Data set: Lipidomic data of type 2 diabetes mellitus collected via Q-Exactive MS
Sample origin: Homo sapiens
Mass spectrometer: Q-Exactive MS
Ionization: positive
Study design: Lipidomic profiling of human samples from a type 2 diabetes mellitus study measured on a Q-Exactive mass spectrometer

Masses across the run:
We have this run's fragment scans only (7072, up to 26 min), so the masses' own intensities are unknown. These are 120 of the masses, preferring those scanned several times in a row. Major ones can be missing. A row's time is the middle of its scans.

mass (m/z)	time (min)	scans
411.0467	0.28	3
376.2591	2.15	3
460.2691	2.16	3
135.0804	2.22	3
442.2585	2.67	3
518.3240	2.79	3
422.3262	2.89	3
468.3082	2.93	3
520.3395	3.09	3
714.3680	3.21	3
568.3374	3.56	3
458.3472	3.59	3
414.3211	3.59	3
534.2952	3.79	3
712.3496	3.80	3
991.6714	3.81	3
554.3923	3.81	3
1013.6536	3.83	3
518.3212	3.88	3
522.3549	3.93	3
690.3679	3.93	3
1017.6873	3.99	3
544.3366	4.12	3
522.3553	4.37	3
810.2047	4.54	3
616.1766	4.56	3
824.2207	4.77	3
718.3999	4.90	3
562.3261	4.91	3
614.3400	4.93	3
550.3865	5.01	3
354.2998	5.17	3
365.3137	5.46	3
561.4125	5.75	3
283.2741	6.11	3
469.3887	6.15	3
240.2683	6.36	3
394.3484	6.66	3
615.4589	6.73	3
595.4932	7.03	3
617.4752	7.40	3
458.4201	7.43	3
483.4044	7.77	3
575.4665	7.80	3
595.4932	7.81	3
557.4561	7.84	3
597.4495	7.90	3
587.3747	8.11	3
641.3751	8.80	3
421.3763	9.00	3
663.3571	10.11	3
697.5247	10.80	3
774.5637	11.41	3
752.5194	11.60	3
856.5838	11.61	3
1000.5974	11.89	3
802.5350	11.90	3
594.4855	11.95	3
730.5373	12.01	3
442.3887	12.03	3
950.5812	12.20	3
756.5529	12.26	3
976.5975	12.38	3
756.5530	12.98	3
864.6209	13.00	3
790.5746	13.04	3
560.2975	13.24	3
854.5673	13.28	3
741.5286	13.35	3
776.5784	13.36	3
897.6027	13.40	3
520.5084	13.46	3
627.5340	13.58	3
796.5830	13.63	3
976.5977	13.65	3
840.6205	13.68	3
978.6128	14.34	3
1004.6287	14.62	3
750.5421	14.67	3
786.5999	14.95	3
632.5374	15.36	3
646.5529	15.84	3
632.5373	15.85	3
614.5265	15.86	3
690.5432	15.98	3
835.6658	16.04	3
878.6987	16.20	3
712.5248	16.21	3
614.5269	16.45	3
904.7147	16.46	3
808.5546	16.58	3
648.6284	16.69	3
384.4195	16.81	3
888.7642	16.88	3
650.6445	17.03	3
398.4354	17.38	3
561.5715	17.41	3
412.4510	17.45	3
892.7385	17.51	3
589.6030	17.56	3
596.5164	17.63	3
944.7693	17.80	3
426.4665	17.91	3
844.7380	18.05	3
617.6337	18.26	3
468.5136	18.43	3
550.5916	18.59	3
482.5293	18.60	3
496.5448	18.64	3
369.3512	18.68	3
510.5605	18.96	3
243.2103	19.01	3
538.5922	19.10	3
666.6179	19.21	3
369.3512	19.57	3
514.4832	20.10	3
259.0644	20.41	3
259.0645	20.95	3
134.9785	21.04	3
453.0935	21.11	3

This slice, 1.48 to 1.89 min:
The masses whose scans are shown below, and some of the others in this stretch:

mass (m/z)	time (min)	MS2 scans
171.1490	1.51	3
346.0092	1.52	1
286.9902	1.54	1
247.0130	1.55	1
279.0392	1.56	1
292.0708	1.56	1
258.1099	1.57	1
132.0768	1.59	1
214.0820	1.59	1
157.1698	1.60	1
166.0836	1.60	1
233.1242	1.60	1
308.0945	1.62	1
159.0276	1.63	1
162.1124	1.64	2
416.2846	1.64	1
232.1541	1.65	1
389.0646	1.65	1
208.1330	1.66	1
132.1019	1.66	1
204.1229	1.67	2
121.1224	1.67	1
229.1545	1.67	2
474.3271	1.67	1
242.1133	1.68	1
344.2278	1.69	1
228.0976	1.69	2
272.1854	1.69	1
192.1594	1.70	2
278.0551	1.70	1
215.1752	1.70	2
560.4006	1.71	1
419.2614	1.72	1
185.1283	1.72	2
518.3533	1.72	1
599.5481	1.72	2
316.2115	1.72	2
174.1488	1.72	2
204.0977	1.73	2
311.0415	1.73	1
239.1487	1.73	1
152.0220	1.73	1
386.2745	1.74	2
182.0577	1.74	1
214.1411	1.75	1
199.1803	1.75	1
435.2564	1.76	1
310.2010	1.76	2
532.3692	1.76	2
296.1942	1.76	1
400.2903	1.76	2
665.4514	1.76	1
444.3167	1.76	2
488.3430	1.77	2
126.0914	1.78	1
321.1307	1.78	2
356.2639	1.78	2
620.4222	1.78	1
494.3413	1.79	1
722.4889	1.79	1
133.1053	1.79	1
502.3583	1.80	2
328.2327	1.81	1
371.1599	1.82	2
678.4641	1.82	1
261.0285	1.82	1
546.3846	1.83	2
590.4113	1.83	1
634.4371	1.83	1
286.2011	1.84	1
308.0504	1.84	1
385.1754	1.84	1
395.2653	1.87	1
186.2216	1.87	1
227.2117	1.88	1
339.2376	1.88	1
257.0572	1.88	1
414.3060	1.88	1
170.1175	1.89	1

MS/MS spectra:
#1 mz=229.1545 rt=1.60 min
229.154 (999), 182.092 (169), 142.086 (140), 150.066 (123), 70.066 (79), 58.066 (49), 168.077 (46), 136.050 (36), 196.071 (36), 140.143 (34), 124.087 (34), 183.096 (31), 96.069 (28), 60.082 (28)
Ion formula C11H21N2O3+; adduct and structure open.

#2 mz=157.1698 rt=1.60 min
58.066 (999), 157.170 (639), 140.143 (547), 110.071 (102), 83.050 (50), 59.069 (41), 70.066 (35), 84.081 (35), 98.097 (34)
Tentatively 4-Amino-2,2,6,6-tetramethylpyridine, CC1(C)CC(N)CC(C)(C)N1 (C9H20N2, [M+H]+).
Ranked candidates for C9H20N2 [M+H]+:
  0.53 4-Amino-2,2,6,6-tetramethylpyridine, CC1(C)CC(N)CC(C)(C)N1
  0.47 other
Assigned peaks:
  58.066 = C3H8N+ (loss of C6H13N)
  140.143 = C9H18N+ (loss of NH3)
  157.170 = C9H21N2+ precursor

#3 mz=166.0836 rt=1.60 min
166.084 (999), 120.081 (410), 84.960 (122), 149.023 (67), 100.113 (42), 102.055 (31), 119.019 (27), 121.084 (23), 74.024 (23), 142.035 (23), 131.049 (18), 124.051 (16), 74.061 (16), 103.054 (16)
Ion formula C7H13NNaO2+; adduct and structure open. Another ion of the same compound would help confirm this.

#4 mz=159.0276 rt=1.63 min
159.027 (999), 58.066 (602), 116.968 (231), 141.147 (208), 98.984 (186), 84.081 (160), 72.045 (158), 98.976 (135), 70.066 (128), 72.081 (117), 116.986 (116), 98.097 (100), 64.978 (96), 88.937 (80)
Formula: undetermined. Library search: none.

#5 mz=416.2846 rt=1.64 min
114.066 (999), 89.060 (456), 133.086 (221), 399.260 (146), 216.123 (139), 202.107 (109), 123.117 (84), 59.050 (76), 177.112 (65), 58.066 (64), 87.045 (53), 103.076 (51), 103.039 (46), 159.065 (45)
Ion C18H42NO9+, likely [M+NH4]+ of C18H38O9; structure open.

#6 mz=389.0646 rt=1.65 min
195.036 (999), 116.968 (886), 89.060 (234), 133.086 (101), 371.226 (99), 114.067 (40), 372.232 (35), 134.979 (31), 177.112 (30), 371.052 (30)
Possibly a dimer of the ion at 195.036. Fragments with one fitting formula: 133.086 C6H13O3+, 89.060 C4H9O2+. Often a marker: 89.060 (polyethylene glycol unit); isomers are possible. Formula: undetermined. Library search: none.

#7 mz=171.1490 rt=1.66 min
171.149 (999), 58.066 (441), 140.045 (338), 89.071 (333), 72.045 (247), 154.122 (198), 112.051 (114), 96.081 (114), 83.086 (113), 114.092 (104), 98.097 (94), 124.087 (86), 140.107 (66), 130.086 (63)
Ion C9H19N2O+, likely [M+H]+ of C9H18N2O; structure open.
Ranked candidates for C9H18N2O [M+H]+:
  0.35 6-amino-N-cyclopropylhexanamide, NCCCCCC(=O)NC1CC1
  0.65 other
Assigned peaks:
  58.066 = C3H8N+ (loss of C6H11NO)
  72.045 = C3H6NO+ (loss of C6H13N)
  83.086 = C6H11+ (loss of C3H8N2O)
  89.071 = C3H9N2O+ (loss of C6H10)
  96.081 = C6H10N+ (loss of C3H9NO)
  98.097 = C6H12N+ (loss of C3H7NO)
  114.092 = C6H12NO+ (loss of C3H7N)
  140.107 = C8H14NO+ (loss of CH5N)
  154.122 = C9H16NO+ (loss of NH3)
  171.149 = C9H19N2O+ precursor

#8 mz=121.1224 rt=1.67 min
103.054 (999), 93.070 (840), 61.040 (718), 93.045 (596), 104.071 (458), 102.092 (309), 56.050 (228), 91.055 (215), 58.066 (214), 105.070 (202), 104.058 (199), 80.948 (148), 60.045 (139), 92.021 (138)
Formula: undetermined. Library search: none.

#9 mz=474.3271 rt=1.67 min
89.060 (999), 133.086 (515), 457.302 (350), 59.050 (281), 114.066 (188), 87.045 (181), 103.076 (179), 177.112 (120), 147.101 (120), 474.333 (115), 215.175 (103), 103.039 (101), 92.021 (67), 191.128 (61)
Ion C21H48NO10+, likely [M+NH4]+ of C21H44O10; structure open.
Assigned peaks:
  59.050 = C3H7O+
  87.045 = C4H7O2+
  89.060 = C4H9O2+
  103.039 = C4H7O3+
  103.076 = C5H11O2+
  133.086 = C6H13O3+
  147.101 = C7H15O3+
  177.112 = C8H17O4+
  191.128 = C9H19O4+
  457.302 = C21H45O10+ (loss of NH3)
  474.333 = C21H48NO10+ precursor

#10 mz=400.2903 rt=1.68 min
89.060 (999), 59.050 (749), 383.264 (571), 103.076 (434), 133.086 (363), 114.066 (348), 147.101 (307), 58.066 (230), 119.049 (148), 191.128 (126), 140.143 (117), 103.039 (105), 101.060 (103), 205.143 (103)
Ion formula probably C18H42NO8+. Likely class: Organooxygen compounds.
Assigned peaks:
  59.050 = C3H7O+
  89.060 = C4H9O2+
  101.060 = C5H9O2+
  103.039 = C4H7O3+
  103.076 = C5H11O2+
  119.049 = C8H7O+
  133.086 = C6H13O3+
  147.101 = C7H15O3+
  191.128 = C9H19O4+
  205.143 = C10H21O4+
  383.264 = C18H39O8+ (loss of NH3)

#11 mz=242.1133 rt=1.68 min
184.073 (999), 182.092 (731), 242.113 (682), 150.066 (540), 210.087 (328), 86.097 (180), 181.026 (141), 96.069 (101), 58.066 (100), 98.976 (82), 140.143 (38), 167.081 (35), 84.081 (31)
Precursor loses CH4O to 210.087, C2H4O2 to 182.092. Fragments with one fitting formula: 86.097 C5H12N+. Formula: undetermined. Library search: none.

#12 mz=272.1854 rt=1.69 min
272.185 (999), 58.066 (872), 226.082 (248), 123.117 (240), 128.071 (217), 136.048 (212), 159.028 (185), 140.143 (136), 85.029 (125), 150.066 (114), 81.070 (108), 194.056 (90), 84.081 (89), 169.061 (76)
Ion C14H26NO4+, likely [M+H]+ of C14H25NO4; structure open.
Ranked candidates for C14H25NO4 [M+H]+:
  0.44 CC1(C)CC(OC(=O)CCCC(=O)O)CC(C)(C)N1
  0.16 COC(=O)CCC(=O)OC1CC(C)(C)NC(C)(C)C1
  0.06 CC(CC(=O)OC1CC(C)(C)NC(C)(C)C1)C(=O)O
  0.34 other
Assigned peaks:
  58.066 = C3H8N+
  81.070 = C6H9+ (loss of C8H17NO4)
  84.081 = C5H10N+ (loss of C9H16O4)
  85.029 = C4H5O2+ (loss of C10H21NO2)
  123.117 = C9H15+ (loss of C5H11NO4)
  128.071 = C6H10NO2+ (loss of C8H16O2)
  140.143 = C9H18N+ (loss of C5H8O4)
  272.185 = C14H26NO4+ precursor

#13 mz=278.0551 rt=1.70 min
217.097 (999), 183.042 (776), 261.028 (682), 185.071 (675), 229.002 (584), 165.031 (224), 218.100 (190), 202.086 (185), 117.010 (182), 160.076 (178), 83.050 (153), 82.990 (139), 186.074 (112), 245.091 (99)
Likely calcium adduct ion: CaC9H15N2O4Na+.

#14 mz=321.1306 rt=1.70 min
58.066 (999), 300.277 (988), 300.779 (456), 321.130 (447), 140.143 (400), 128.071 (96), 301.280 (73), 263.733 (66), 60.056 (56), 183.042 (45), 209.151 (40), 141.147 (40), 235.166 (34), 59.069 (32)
Ion formula probably C12H26KO7+. Another ion of the same compound would help confirm this. Much of the strong signal is not assigned to this ion.

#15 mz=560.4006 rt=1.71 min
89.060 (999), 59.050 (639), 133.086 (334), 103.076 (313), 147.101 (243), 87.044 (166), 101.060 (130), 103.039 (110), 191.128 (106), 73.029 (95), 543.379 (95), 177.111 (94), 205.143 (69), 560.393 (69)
Ion C26H58NO11+, likely [M+NH4]+ of C26H54O11; structure open.
Assigned peaks:
  59.050 = C3H7O+
  73.029 = C3H5O2+
  87.044 = C4H7O2+
  89.060 = C4H9O2+
  101.060 = C5H9O2+
  103.039 = C4H7O3+
  103.076 = C5H11O2+
  133.086 = C6H13O3+
  147.101 = C7H15O3+
  191.128 = C9H19O4+
  205.143 = C10H21O4+

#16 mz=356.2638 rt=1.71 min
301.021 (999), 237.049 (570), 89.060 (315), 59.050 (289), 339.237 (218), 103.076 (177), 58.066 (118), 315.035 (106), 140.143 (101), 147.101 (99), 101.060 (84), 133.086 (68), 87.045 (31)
Ion formula probably C16H38NO7+. This scan alone may not settle the call. Much of the strong signal is not assigned to this ion.

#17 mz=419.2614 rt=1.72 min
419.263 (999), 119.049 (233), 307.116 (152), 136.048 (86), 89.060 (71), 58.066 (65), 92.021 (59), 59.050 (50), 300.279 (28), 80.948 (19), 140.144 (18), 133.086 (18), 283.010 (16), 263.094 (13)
Ion formula probably C19H40NaO8+. Another ion of the same compound would help confirm this.

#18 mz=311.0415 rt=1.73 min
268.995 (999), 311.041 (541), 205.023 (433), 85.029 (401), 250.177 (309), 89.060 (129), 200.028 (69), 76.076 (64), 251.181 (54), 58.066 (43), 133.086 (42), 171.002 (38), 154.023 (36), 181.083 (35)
Precursor loses C3H6 to 268.995. Fragments with one fitting formula: 89.060 C4H9O2+, 85.029 C4H5O2+, 76.076 C3H10NO+. Formula: undetermined. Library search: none.

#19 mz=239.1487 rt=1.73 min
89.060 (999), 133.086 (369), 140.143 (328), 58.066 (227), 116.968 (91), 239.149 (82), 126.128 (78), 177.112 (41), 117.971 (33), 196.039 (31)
[M+H]+ of C10H22O6, probably pentaethylene glycol, OCCOCCOCCOCCOCCO.
Ranked candidates for C10H22O6 [M+H]+:
  0.71 pentaethylene glycol, OCCOCCOCCOCCOCCO
  0.03 2-[2-[1-[2-(2-hydroxyethoxy)ethoxy]ethoxy]ethoxy]ethanol, CC(OCCOCCO)OCCOCCO
  0.26 other
Assigned peaks:
  89.060 = C4H9O2+ (loss of C6H14O4)
  133.086 = C6H13O3+ (loss of C4H10O3)
  177.112 = C8H17O4+ (loss of C2H6O2)
  239.149 = C10H23O6+ precursor

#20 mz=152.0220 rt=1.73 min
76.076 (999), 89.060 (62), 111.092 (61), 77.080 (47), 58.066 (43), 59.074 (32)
Ion formula probably C4H7KN3O+. Another ion of the same compound would help confirm this. Much of the strong signal is not assigned to this ion.

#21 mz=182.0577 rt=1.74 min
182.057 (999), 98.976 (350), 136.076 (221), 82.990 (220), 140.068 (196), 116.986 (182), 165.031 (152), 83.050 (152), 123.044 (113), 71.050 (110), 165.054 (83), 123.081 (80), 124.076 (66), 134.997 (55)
Ion formula probably C10H9NNaO+. Another ion of the same compound would help confirm this.

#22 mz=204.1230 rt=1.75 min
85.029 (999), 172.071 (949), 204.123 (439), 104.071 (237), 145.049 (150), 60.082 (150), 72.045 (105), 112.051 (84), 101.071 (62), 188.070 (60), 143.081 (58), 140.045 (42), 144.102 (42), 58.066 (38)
Tentatively Acetylcarnitine, CC(=O)OC(CC(=O)O)C[N+](C)(C)C or a related isomer (C9H18NO4, [M]+).
Assigned peaks:
  60.082 = C3H10N+ (loss of C6H8O4)
  72.045 = C3H6NO+ (loss of C6H12O3)
  85.029 = C4H5O2+ (loss of C5H13NO2)
  104.071 = C4H10NO2+ (loss of C5H8O2)
  144.102 = C7H14NO2+ (loss of C2H4O2)
  145.049 = C6H9O4+ (loss of C3H9N)
  204.123 = C9H18NO4+ precursor

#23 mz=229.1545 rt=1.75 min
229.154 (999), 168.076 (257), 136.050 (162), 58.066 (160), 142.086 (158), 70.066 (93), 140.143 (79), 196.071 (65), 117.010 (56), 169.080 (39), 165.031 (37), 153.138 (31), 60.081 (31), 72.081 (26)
Ion formula probably C11H21N2O3+.

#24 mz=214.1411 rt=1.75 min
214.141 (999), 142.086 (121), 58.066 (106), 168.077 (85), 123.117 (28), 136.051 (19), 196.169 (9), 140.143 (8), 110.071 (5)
Ion formula probably C9H21NNaO3+.
Assigned peaks:
  58.066 = C3H8N+ (loss of C6H13NaO3)
  123.117 = C9H15+
  140.143 = C9H18N+
  214.141 = C9H21NNaO3+ precursor

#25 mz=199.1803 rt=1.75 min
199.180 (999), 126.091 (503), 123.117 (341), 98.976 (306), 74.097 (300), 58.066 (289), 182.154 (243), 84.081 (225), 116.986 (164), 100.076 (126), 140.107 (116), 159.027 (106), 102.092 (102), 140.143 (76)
Ion C11H23N2O+, likely [M+H]+ of C11H22N2O; structure open.
Ranked candidates for C11H22N2O [M+H]+:
  0.41 N-(2,2,6,6-tetramethylpiperidin-4-yl)acetamide, CC(=O)NC1CC(C)(C)NC(C)(C)C1
  0.59 other
Assigned peaks:
  58.066 = C3H8N+ (loss of C8H15NO)
  74.097 = C4H12N+ (loss of C7H11NO)
  84.081 = C5H10N+ (loss of C6H13NO)
  100.076 = C5H10NO+ (loss of C6H13N)
  102.092 = C5H12NO+ (loss of C6H11N)
  123.117 = C9H15+ (loss of C2H8N2O)
  126.091 = C7H12NO+ (loss of C4H11N)
  140.107 = C8H14NO+ (loss of C3H9N)
  140.143 = C9H18N+ (loss of C2H5NO)
  182.154 = C11H20NO+ (loss of NH3)
  199.180 = C11H23N2O+ precursor

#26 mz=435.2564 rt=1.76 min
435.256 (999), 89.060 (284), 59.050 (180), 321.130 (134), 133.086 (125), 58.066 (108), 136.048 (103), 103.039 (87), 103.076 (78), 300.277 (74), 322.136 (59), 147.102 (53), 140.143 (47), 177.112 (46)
Ion formula probably C19H40NaO9+. Another ion of the same compound would help confirm this.
Assigned peaks:
  59.050 = C3H7O+
  89.060 = C4H9O2+
  103.039 = C4H7O3+
  103.076 = C5H11O2+
  133.086 = C6H13O3+
  147.102 = C7H15O3+
  177.112 = C8H17O4+
  435.256 = C19H40NaO9+ precursor

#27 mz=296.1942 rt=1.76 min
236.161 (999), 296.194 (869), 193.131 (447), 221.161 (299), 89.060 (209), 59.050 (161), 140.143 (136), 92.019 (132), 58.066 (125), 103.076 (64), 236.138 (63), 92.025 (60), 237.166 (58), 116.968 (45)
Fragments with one fitting formula: 140.143 C9H18N+, 103.076 C5H11O2+, 92.025 C4H2N3+, 89.060 C4H9O2+, 59.050 C3H7O+. Often a marker: 89.060 (polyethylene glycol unit); isomers are possible. Formula: undetermined. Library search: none.

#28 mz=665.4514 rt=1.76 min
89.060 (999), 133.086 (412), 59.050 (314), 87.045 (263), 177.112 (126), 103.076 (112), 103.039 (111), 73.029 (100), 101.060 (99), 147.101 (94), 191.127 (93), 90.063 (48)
Ion formula probably C30H66NO14+. The selected precursor is its M+1 isotope peak.

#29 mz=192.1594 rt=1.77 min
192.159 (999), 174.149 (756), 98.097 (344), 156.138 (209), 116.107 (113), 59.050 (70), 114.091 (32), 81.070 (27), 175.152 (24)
[M+H]+, C9H21NO3, CC(O)CN(CC(C)O)CC(C)O, Triisopropanolamine [level 2] A positional isomer or stereoisomer could give the same spectrum.
Assigned peaks:
  59.050 = C3H7O+ (loss of C6H15NO2)
  81.070 = C6H9+
  98.097 = C6H12N+
  114.091 = C6H12NO+
  116.107 = C6H14NO+ (loss of C3H8O2)
  156.138 = C9H18NO+ (loss of 2 H2O)
  174.149 = C9H20NO2+ (loss of H2O)
  192.159 = C9H22NO3+ precursor

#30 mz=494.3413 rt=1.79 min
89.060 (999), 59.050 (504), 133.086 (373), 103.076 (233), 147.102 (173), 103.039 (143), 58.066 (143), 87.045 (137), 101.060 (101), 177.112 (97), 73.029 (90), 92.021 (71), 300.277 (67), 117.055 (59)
Fragments with one fitting formula: 147.102 C7H15O3+, 133.086 C6H13O3+, 117.055 C5H9O3+, 103.076 C5H11O2+, 103.039 C4H7O3+, 101.060 C5H9O2+, 89.060 C4H9O2+, 87.045 C4H7O2+, 73.029 C3H5O2+. Often a marker: 133.086 (polyethylene glycol unit), 89.060 (polyethylene glycol unit); isomers are possible. Formula: undetermined. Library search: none.

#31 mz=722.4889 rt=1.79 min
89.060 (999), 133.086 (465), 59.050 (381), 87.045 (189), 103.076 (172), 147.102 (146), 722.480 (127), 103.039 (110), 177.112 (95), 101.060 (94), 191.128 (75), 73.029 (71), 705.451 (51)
Fragments with one fitting formula: 147.102 C7H15O3+, 133.086 C6H13O3+, 103.076 C5H11O2+, 103.039 C4H7O3+, 101.060 C5H9O2+, 89.060 C4H9O2+, 87.045 C4H7O2+, 73.029 C3H5O2+. Often a marker: 133.086 (polyethylene glycol unit), 89.060 (polyethylene glycol unit); isomers are possible. Formula: undetermined. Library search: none.

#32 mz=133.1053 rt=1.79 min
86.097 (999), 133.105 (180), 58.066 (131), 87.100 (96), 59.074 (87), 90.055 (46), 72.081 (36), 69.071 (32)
Ion C6H14NO2+, likely [M+H]+ of C6H13NO2; structure open. The selected precursor is its M+1 isotope peak.

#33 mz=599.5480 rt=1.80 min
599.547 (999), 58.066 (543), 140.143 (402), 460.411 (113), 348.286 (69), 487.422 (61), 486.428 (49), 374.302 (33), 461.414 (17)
Ion formula probably C35H67N8+.
Ranked candidates for C35H66N8 [M+H]+:
  0.16 CC(C)(C)CC(C)(C)Nc1nc2nc(n1)N(C1CC(C)(C)NC(C)(C)C1)CCCCCCN2C1CC(C)(C)NC(C)(C)C1
  0.10 Cc1nc(NC2CCCCC2)nc(N(CCCCCCN(C)C2CC(C)(C)NC(C)(C)C2)C2CC(C)(C)NC(C)(C)C2)n1
  0.74 other
Assigned peaks:
  58.066 = C3H8N+
  140.143 = C9H18N+
  486.428 = C28H52N7+ (loss of C7H15N)
  599.547 = C35H67N8+ precursor

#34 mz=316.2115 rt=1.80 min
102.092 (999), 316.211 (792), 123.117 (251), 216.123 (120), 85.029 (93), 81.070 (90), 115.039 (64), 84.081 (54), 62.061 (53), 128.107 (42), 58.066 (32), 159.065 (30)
Ion C16H30NO5+, likely [M+H]+ of C16H29NO5; structure open.
Ranked candidates for C16H29NO5 [M+H]+:
  0.11 COC(=O)CCC(=O)OCCN1C(C)(C)CC(O)CC1(C)C
  0.03 CC1(C)CC(OC(=O)CCCC(=O)O)CC(C)(C)N1CCO (in silico)
  0.03 COC(=O)CCC(=O)OC1CC(C)(C)N(CCO)C(C)(C)C1 (in silico)
  0.83 other
Assigned peaks:
  62.061 = C2H8NO+
  81.070 = C6H9+
  84.081 = C5H10N+
  85.029 = C4H5O2+
  102.092 = C5H12NO+
  115.039 = C5H7O3+
  123.117 = C9H15+ (loss of C7H15NO5)
  128.107 = C7H14NO+ (loss of C9H16O4)
  216.123 = C10H18NO4+ (loss of C6H12O)
  316.211 = C16H30NO5+ precursor

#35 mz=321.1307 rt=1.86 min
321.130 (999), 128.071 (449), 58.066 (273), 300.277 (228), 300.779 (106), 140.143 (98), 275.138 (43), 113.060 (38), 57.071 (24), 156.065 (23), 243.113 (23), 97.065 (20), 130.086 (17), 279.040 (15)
Ion formula probably C12H26KO7+. Another ion of the same compound would help confirm this.

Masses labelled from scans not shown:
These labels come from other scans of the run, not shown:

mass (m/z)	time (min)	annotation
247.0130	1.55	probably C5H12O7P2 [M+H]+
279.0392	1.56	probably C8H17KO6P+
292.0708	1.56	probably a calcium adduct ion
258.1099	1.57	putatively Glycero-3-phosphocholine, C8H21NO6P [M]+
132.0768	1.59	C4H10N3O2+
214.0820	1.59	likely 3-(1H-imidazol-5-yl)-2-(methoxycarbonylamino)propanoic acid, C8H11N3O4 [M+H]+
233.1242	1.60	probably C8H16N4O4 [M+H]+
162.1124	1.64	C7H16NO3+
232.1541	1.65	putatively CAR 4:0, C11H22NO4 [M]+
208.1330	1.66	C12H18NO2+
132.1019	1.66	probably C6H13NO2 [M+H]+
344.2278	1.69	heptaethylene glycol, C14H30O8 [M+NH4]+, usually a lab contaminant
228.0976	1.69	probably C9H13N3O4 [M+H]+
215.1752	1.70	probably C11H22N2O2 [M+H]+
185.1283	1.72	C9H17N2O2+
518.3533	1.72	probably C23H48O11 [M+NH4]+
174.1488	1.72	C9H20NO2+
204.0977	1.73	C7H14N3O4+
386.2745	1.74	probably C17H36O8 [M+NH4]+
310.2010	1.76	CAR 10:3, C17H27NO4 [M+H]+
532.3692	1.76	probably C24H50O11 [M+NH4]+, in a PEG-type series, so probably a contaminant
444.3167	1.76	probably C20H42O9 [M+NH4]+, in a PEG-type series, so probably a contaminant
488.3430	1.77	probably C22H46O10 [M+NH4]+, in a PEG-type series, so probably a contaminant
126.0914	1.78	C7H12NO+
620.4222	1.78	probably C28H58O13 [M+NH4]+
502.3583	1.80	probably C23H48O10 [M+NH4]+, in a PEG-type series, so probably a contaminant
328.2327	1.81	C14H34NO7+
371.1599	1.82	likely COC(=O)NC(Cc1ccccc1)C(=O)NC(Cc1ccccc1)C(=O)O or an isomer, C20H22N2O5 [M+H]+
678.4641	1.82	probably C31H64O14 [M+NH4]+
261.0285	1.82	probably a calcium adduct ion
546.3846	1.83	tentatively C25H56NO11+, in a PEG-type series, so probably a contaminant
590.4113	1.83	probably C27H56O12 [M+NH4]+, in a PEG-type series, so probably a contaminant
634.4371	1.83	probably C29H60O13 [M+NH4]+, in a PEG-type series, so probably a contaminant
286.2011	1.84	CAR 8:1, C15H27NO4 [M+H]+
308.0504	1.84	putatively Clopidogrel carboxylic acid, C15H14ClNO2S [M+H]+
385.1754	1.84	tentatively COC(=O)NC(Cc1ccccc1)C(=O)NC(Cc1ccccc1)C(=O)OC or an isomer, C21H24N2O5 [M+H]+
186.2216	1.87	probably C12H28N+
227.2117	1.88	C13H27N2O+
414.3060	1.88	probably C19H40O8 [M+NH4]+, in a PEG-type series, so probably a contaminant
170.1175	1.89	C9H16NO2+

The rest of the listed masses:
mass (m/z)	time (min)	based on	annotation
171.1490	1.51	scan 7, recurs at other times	probably C9H18N2O [M+H]+ (perhaps background, or a peak's tail)
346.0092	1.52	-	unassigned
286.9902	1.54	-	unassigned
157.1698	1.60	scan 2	tentatively 4-Amino-2,2,6,6-tetramethylpyridine, C9H20N2 [M+H]+, usually a lab contaminant
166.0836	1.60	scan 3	probably C7H13NNaO2+
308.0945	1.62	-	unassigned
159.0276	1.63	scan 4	unassigned
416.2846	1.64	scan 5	probably C18H38O9 [M+NH4]+
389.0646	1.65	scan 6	unassigned
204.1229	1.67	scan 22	tentatively Acetylcarnitine or an isomer, C9H18NO4 [M]+
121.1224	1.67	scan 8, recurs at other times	unassigned (perhaps background, or a peak's tail)
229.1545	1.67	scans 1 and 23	probably C11H21N2O3+
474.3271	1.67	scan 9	probably C21H44O10 [M+NH4]+
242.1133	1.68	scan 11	unassigned
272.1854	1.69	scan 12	probably C14H25NO4 [M+H]+
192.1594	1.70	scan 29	putatively Triisopropanolamine, C9H21NO3 [M+H]+, usually a lab contaminant
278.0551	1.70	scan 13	probably a calcium adduct ion
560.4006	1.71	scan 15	probably C26H54O11 [M+NH4]+
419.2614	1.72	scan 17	tentatively C19H40NaO8+
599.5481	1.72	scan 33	tentatively C35H67N8+
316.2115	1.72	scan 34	probably C16H29NO5 [M+H]+
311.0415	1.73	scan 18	unassigned
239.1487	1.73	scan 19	likely pentaethylene glycol, C10H22O6 [M+H]+, usually a lab contaminant
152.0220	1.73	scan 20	tentatively C4H7KN3O+ (the spectrum may be mixed)
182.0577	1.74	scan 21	tentatively C10H9NNaO+
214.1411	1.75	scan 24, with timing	probably [M+Na]+ of the molecule that gives 192.1594 (putatively Triisopropanolamine), usually a lab contaminant
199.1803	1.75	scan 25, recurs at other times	probably C11H22N2O [M+H]+ (perhaps background, or a peak's tail)
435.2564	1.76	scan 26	tentatively C19H40NaO9+
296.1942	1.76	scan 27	unassigned
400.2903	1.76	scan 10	tentatively C18H42NO8+, in a PEG-type series, so probably a contaminant
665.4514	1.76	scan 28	perhaps an isotope peak of C30H66NO14+
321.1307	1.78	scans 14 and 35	tentatively C12H26KO7+ (the spectrum may be mixed)
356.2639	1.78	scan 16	tentatively C16H38NO7+ (the spectrum may be mixed), in a PEG-type series, so probably a contaminant
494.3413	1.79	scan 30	unassigned
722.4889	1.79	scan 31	unassigned
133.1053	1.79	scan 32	perhaps an isotope peak of C6H14NO2+
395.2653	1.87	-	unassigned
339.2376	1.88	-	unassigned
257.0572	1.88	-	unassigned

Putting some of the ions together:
- At 1.70 min, 2 masses probably come from one molecule, putatively Triisopropanolamine (C9H21NO3), usually a lab contaminant: 192.1594 [M+H]+ and 214.1411 [M+Na]+.